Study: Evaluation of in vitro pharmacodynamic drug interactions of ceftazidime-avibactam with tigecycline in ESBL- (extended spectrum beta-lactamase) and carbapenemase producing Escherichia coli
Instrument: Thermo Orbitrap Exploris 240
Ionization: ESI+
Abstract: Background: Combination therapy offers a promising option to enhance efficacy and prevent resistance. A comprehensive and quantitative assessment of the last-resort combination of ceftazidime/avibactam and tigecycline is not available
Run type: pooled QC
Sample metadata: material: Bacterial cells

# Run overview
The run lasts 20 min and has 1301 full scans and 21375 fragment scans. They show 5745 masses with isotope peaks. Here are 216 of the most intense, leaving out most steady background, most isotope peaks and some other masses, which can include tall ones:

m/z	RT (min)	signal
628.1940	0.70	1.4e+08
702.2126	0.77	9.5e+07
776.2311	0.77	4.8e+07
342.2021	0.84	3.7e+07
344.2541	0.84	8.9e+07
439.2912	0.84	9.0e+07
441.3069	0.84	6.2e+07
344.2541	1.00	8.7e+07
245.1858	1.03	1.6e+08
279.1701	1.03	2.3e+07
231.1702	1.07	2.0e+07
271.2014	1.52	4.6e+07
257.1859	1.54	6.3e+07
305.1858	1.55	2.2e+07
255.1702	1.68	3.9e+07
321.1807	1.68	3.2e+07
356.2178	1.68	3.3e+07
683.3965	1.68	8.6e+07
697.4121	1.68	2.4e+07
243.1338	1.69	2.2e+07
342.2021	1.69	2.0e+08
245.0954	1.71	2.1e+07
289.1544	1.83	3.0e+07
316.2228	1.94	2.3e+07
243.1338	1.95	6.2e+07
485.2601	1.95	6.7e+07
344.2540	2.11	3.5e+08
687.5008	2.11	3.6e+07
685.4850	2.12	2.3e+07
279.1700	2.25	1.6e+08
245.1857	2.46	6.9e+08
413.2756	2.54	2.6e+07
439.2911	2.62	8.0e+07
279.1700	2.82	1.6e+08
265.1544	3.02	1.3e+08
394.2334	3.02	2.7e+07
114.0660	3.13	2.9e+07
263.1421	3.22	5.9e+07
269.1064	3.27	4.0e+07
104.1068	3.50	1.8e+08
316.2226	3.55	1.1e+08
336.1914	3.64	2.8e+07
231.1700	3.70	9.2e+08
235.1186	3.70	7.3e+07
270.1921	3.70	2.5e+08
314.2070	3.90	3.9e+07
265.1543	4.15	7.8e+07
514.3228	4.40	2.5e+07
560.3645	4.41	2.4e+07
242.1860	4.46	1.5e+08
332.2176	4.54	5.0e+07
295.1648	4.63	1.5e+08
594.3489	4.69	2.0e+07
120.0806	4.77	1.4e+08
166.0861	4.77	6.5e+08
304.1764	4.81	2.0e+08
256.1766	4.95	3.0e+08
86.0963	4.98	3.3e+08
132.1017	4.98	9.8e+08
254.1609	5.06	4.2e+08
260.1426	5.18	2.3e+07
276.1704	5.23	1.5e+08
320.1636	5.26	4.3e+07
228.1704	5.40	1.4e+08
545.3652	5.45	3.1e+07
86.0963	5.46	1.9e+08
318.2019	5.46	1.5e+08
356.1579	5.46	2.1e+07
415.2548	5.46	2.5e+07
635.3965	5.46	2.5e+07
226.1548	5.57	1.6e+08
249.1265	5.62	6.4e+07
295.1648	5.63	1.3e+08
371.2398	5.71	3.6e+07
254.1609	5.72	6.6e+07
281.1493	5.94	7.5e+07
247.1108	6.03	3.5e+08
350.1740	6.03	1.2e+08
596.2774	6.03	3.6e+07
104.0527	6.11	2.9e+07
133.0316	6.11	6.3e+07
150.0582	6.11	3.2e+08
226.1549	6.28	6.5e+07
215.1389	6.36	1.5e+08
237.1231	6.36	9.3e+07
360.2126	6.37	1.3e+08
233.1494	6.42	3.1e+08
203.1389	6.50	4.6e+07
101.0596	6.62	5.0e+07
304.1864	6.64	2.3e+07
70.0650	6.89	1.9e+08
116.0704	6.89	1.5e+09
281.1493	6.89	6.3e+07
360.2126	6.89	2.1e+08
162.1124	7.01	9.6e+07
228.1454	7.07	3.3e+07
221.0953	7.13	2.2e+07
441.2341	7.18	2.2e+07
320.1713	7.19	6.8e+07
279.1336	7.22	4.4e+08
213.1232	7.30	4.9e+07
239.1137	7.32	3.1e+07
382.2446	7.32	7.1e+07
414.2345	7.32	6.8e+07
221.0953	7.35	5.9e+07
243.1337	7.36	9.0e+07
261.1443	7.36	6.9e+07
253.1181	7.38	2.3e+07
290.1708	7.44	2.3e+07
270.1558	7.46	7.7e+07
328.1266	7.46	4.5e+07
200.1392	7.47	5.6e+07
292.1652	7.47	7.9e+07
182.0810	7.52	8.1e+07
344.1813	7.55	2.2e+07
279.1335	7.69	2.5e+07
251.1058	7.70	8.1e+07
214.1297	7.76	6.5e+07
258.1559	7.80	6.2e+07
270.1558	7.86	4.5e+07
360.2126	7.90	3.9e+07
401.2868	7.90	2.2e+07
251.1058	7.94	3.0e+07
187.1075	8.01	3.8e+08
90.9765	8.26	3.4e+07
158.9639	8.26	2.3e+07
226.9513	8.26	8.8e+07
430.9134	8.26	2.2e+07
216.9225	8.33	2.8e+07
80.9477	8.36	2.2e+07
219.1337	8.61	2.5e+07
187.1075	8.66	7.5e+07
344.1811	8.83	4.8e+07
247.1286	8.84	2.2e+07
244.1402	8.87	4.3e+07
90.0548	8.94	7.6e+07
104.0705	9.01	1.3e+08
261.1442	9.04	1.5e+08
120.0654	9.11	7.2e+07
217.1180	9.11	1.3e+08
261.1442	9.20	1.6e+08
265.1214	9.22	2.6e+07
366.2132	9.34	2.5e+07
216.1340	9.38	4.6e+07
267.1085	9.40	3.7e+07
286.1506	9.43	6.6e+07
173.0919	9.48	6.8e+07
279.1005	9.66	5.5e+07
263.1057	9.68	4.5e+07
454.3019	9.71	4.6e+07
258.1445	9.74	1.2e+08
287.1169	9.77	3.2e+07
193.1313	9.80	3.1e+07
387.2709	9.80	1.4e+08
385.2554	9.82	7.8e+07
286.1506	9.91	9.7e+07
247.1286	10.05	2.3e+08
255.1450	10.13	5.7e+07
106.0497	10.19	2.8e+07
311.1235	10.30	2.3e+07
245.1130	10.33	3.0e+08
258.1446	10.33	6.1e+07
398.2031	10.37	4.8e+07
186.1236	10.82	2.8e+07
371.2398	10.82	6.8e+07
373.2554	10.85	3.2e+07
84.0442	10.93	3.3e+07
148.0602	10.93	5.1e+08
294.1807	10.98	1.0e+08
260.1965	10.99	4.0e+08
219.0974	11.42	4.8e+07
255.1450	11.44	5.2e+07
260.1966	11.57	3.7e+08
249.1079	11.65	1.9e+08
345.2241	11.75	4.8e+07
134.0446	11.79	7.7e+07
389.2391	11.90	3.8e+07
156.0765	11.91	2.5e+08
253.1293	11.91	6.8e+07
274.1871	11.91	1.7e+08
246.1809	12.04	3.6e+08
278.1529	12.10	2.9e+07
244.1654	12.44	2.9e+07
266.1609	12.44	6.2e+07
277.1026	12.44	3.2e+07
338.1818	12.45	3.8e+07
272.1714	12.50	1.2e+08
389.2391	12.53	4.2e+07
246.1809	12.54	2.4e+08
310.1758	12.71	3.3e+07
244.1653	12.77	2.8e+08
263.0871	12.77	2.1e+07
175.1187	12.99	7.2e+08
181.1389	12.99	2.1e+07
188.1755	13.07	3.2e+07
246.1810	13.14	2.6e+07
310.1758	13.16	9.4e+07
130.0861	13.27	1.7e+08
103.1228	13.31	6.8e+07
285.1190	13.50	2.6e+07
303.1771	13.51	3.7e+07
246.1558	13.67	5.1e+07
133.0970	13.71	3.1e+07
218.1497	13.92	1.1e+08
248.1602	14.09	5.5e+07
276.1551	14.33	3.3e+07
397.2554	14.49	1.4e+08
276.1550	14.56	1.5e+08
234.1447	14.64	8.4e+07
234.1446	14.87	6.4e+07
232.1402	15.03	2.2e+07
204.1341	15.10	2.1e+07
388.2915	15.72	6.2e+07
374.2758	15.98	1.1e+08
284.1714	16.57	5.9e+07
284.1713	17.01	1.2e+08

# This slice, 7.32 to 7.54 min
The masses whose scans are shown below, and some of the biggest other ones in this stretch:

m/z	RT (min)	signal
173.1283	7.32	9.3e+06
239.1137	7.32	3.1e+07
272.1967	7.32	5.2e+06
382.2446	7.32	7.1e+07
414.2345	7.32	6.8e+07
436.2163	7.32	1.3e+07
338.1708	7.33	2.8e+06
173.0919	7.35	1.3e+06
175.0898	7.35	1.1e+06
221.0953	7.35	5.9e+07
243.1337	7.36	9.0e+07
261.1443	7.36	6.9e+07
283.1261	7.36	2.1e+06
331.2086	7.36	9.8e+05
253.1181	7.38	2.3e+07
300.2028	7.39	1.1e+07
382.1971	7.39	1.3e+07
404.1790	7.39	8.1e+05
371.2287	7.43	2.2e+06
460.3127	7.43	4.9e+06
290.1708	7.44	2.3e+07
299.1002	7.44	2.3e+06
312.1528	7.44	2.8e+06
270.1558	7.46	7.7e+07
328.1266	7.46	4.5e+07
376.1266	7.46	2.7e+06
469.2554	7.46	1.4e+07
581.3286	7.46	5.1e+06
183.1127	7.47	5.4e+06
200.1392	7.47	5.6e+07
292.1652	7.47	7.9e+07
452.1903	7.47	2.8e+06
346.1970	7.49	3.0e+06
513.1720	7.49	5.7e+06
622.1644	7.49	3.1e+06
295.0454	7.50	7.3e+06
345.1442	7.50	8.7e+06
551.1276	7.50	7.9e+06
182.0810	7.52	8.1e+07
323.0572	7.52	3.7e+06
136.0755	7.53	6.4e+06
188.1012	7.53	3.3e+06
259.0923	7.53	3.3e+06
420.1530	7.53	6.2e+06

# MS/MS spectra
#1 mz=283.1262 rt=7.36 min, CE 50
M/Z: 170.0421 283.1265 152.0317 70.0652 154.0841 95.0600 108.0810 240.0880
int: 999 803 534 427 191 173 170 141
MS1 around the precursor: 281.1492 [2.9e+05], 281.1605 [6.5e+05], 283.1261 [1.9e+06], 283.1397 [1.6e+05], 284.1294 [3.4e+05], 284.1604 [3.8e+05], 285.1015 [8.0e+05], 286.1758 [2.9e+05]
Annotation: Likely formula C11H20N2O5 ([M+Na]+, ion C11H20N2NaO5+). Likely class: Carboxylic acids and derivatives.

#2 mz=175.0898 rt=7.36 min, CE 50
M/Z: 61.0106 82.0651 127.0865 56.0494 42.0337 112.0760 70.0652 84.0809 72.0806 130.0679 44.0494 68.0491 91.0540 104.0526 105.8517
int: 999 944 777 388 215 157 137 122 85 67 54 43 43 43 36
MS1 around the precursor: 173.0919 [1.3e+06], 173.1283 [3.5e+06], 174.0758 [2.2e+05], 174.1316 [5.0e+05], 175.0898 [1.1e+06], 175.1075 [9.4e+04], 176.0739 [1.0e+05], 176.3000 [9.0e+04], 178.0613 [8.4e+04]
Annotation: Ion formula C7H15N2OS+; adduct and structure open.

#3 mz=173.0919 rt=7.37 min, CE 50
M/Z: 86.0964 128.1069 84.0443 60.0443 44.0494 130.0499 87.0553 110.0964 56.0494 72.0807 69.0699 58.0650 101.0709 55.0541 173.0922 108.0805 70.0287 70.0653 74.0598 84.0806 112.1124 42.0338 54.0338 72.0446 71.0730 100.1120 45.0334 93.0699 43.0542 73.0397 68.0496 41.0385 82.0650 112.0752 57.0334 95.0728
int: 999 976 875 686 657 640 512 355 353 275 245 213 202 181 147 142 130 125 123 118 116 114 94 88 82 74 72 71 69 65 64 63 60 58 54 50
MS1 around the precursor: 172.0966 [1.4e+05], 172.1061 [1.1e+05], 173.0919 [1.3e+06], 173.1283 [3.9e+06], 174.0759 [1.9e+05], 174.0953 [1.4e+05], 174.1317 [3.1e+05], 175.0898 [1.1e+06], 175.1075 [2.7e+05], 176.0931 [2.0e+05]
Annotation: Ion formula C7H13N2O3+; adduct and structure open.

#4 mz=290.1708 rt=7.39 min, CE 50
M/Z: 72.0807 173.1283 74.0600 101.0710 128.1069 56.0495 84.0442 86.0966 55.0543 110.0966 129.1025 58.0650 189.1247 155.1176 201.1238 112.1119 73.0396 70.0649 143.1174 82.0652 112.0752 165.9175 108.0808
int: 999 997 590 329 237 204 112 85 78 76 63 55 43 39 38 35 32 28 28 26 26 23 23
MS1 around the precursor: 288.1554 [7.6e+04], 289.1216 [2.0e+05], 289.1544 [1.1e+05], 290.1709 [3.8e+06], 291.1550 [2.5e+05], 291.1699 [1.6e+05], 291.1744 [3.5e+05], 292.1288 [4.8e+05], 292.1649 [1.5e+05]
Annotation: [M+H]+ of C12H23N3O5; a weak lead is Thr-Val-Ala, CC(NC(=O)C(NC(=O)C(N)C(C)O)C(C)C)C(=O)O or something close to it.

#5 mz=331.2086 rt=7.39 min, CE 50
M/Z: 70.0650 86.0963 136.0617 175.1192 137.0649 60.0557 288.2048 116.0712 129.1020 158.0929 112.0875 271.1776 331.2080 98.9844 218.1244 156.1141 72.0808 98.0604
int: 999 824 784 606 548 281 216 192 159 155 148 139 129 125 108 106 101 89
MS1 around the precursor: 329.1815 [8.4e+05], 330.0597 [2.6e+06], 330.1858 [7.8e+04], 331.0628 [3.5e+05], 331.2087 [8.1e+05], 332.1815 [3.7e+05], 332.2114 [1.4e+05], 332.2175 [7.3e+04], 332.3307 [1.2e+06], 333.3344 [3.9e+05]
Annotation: Likely formula C13H26N6O4 ([M+H]+, ion C13H27N6O4+).

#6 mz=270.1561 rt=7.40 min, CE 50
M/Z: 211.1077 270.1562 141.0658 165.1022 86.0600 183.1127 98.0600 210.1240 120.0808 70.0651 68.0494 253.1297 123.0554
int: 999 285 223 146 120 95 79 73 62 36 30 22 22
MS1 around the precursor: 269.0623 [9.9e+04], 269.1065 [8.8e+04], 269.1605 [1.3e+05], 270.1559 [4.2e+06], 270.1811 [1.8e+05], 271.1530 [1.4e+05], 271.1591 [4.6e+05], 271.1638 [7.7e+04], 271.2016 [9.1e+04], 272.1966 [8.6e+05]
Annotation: Likely formula C11H19N5O3 ([M+H]+, ion C11H20N5O3+). Likely class: Carboxylic acids and derivatives.
Chance of each structure for C11H19N5O3 [M+H]+: N=C(N)NCCCC1NC(=O)C2CC(O)CN2C1=O (in silico), p=20%; other, p=80%

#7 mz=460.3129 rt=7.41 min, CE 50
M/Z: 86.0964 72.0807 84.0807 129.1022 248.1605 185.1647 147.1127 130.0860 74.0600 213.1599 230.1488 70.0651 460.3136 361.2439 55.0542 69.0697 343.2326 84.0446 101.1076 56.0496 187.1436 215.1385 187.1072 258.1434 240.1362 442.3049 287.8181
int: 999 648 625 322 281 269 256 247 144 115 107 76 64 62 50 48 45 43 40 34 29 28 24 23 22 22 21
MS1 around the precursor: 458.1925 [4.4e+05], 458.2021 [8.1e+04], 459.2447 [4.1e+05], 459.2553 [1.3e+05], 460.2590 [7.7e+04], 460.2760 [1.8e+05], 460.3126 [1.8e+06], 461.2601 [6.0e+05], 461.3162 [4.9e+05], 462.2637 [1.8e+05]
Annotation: Likely formula C21H41N5O6 ([M+H]+, ion C21H42N5O6+). Likely class: Polypeptides.
Chance of each structure for C21H41N5O6 [M+H]+: CCC(C)C(NC(=O)C(N)C(C)C)C(=O)NC(C(=O)NC(CCCCN)C(=O)O)C(C)O (in silico), p=14%; other, p=86%

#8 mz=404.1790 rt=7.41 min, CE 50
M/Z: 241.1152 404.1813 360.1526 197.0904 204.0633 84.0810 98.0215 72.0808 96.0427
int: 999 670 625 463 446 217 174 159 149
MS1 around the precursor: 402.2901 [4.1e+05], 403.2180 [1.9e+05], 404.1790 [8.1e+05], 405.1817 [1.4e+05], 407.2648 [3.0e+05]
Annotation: Likely formula C18H27N3O6 ([M+Na]+, ion C18H27N3NaO6+).
Chance of each structure for C18H27N3O6 [M+Na]+: Thr-Val-Tyr, CC(C)C(NC(=O)C(N)C(C)O)C(=O)NC(Cc1ccc(O)cc1)C(=O)O, p=43%; other, p=57%

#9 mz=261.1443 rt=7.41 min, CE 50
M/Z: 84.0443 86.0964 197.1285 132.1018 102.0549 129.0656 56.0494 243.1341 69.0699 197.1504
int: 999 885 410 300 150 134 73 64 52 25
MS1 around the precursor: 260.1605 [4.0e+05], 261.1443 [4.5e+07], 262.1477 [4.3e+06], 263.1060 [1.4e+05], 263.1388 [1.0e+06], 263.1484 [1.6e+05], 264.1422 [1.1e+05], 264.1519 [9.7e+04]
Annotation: Elutes with scan 1, and together they fit one molecule, C11H20N2O5, as [M+Na]+ there and [M+H]+ here. The ion is then C11H21N2O5+.
Chance of each structure for C11H20N2O5 [M+H]+: glutamylisoleucine, CCC(C)C(NC(=O)C(N)CCC(=O)O)C(=O)O, p=43%; Glu-Leu, CC(C)CC(NC(=O)C(N)CCC(=O)O)C(=O)O, p=3%; gamma-Glu-Ile, CCC(C)C(NC(=O)CCC(N)C(=O)O)C(=O)O, p=3%; other, p=51%

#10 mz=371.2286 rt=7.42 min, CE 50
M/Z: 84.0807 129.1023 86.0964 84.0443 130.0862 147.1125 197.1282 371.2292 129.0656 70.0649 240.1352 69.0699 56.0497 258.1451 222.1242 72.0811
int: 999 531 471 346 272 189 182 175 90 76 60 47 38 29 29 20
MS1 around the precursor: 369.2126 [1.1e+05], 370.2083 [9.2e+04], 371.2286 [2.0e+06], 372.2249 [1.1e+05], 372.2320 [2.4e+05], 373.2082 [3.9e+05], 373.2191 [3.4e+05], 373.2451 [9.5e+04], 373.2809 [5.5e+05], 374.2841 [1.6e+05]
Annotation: Level 3: related to the [M+H]+ ion of PyroGlu-Pro-Lys, NCCCCC(NC(=O)C1CCCN1C(=O)C1CCC(=O)N1)C(=O)O, with +CH4 (+16.0313 Da). So [M+H]+ of C17H30N4O5. The formula is firmer than the structure.

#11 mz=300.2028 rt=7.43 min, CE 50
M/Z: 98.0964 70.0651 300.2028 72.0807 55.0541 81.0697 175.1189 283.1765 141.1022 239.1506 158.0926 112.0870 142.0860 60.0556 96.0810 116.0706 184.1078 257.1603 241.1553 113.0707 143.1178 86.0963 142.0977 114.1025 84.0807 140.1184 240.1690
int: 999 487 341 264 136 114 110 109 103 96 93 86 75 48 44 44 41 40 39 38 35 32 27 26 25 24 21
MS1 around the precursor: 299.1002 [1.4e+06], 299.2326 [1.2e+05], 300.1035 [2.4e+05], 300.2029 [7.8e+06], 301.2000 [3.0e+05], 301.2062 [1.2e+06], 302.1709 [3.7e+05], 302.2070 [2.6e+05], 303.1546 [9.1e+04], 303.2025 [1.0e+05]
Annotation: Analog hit: isoleucylarginine | CCC(C)C(N)C(=O)NC(CCCN=C(N)N)C(=O)O | [M+H]+ | delta +12.0000 | +C. Likely C13H25N5O3, observed as [M+H]+. The link is tentative.

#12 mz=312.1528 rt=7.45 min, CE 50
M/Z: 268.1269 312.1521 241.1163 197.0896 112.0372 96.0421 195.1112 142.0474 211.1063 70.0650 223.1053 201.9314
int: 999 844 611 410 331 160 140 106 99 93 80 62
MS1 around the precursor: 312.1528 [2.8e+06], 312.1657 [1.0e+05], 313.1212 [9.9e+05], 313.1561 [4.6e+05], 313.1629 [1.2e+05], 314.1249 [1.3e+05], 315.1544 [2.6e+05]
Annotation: Comes out with scan 4, and together they fit one molecule, C12H23N3O5, as [M+H]+ there and [M+Na]+ here. The ion is then C12H23N3NaO5+.
Chance of each structure for C12H23N3O5 [M+Na]+: Thr-Val-Ala, CC(NC(=O)C(NC(=O)C(N)C(C)O)C(C)C)C(=O)O, p=45%; other, p=55%

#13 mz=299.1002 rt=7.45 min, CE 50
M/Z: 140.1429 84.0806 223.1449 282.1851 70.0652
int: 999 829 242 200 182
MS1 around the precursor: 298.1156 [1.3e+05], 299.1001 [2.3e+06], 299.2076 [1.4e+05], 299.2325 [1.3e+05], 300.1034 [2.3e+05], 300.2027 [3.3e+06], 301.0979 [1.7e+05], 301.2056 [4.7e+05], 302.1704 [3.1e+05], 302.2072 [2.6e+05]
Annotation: Likely formula C11H20N2O5 ([M+K]+, ion C11H20KN2O5+). Likely class: Carboxylic acids and derivatives. This ion alone may not settle the call.

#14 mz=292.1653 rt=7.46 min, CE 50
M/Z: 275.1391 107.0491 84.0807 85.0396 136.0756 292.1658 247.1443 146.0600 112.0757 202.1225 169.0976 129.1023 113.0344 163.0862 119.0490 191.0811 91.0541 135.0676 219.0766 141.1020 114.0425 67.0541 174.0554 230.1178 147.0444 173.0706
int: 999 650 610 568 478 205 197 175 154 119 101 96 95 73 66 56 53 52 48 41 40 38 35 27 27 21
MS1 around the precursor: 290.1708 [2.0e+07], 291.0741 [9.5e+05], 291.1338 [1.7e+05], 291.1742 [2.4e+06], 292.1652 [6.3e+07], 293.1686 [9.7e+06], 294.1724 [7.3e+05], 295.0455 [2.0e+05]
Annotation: Ion formula C15H22N3O3+; adduct and structure open. Likely class: Carboxylic acids and derivatives.

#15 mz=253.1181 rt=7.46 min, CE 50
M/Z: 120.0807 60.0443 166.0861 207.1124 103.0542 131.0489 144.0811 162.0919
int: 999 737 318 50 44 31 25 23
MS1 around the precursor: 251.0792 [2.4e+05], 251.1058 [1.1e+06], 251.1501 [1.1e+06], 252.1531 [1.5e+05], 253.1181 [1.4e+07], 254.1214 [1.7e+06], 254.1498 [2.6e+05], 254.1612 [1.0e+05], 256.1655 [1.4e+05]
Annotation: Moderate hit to Ser-phe, O=C(O)C(Cc1ccccc1)NC(=O)C(N)CO; C12H16N2O4 as [M+H]+. The formula is firmer than the structure.

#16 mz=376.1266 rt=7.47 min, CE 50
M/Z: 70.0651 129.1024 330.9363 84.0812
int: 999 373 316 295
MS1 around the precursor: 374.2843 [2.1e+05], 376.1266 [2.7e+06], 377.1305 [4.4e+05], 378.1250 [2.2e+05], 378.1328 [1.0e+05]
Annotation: Likely formula C16H23N3O5 ([M+K]+, ion C16H23KN3O5+). This ion alone may not settle the call.

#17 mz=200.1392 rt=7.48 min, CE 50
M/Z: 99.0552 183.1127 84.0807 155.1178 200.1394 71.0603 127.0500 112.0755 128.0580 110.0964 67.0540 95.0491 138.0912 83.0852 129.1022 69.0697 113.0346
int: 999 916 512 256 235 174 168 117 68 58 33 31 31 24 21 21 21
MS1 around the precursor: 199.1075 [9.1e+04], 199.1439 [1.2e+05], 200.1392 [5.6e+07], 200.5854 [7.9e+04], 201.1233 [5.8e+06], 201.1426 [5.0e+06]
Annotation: Ion formula C9H18N3O2+; adduct and structure open. Likely class: Carboxylic acids and derivatives.
Chance of each structure for C9H17N3O2 [M+H]+: 3-(4-aminobutyl)-6-methylpiperazine-2,5-dione, CC1NC(=O)C(CCCCN)NC1=O, p=27%; other, p=73%

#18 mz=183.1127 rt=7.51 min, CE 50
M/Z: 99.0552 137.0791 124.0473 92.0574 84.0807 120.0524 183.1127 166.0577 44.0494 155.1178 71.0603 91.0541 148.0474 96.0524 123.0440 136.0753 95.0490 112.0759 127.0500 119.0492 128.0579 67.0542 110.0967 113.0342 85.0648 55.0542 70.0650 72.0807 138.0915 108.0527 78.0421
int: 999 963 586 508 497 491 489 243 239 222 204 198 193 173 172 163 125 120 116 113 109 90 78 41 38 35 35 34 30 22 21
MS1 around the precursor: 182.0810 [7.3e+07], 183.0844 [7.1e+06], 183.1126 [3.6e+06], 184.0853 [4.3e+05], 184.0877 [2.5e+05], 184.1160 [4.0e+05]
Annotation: Comes out with scan 17, which has this ion among its fragments, so it may be a piece broken off in the ion source. Going by this scan only: Ion formula C9H15N2O2+; adduct and structure open. Likely class: Carboxylic acids and derivatives.

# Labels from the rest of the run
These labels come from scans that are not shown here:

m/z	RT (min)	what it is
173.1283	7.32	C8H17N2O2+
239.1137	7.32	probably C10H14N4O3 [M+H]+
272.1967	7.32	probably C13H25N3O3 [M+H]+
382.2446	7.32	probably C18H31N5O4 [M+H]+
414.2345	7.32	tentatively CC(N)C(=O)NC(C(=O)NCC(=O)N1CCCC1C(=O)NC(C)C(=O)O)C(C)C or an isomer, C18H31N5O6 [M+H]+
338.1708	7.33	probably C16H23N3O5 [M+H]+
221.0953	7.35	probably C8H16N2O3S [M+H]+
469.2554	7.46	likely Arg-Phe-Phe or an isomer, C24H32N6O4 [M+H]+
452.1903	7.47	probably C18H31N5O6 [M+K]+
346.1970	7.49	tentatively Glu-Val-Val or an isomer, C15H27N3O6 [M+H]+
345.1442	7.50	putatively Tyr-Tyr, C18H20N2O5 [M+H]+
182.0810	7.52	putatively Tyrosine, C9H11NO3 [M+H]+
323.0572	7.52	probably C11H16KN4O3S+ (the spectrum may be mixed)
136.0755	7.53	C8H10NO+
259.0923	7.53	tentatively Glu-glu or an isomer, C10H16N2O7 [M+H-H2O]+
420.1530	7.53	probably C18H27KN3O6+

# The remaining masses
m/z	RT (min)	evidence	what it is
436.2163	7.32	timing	probably [M+Na]+ of the molecule that gives 414.2345 (C18H31N5O6)
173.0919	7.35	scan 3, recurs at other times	C7H13N2O3+ (perhaps background, or a peak's tail)
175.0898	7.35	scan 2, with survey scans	probably an isotope peak of 173.0919, and not the ion that its scan alone suggests
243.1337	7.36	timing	probably [M+H-H2O]+ of the molecule that gives 261.1443 (C11H20N2O5)
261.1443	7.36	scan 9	probably C11H20N2O5 [M+H]+
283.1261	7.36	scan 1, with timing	probably [M+Na]+ of the molecule that gives 261.1443 (C11H20N2O5)
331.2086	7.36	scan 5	probably C13H26N6O4 [M+H]+
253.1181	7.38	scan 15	tentatively Ser-phe or an isomer, C12H16N2O4 [M+H]+
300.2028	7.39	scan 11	probably C13H25N5O3 [M+H]+
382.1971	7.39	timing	probably [M+H]+ of the molecule that gives 404.1790 (C18H27N3O6)
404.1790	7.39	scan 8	probably C18H27N3O6 [M+Na]+
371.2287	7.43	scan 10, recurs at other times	probably C17H30N4O5 [M+H]+ (perhaps background, or a peak's tail)
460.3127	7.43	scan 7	probably C21H41N5O6 [M+H]+
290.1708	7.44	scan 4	tentatively Thr-Val-Ala or an isomer, C12H23N3O5 [M+H]+
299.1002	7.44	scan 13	probably C11H20N2O5 [M+K]+
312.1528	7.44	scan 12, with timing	probably [M+Na]+ of the molecule that gives 290.1708 (tentatively Thr-Val-Ala or an isomer)
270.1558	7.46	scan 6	probably C11H19N5O3 [M+H]+
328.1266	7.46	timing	probably [M+K]+ of the molecule that gives 290.1708 (tentatively Thr-Val-Ala or an isomer)
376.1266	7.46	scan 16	probably C16H23N3O5 [M+K]+
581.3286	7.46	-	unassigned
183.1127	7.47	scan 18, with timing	C9H15N2O2+, probably an in-source fragment of the molecule that gives 200.1392 (C9H18N3O2+)
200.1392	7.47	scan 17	C9H18N3O2+
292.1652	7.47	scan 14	C15H22N3O3+
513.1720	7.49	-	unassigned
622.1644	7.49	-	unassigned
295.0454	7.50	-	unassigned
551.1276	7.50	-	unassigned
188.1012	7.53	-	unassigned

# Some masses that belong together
- At 7.32 min, 2 masses probably come from one molecule, tentatively CC(N)C(=O)NC(C(=O)NCC(=O)N1CCCC1C(=O)NC(C)C(=O)O)C(C)C or an isomer (C18H31N5O6): 414.2345 [M+H]+ and 436.2163 [M+Na]+.
- At 7.36 min, 3 masses probably come from one molecule, C11H20N2O5: 261.1443 [M+H]+, 283.1261 [M+Na]+ and 243.1337 [M+H-H2O]+.
- At 7.39 min, 2 masses probably come from one molecule, C18H27N3O6: 404.1790 [M+Na]+ and 382.1971 [M+H]+.
- At 7.44 min, 3 masses probably come from one molecule, tentatively Thr-Val-Ala or an isomer (C12H23N3O5): 290.1708 [M+H]+, 312.1528 [M+Na]+ and 328.1266 [M+K]+.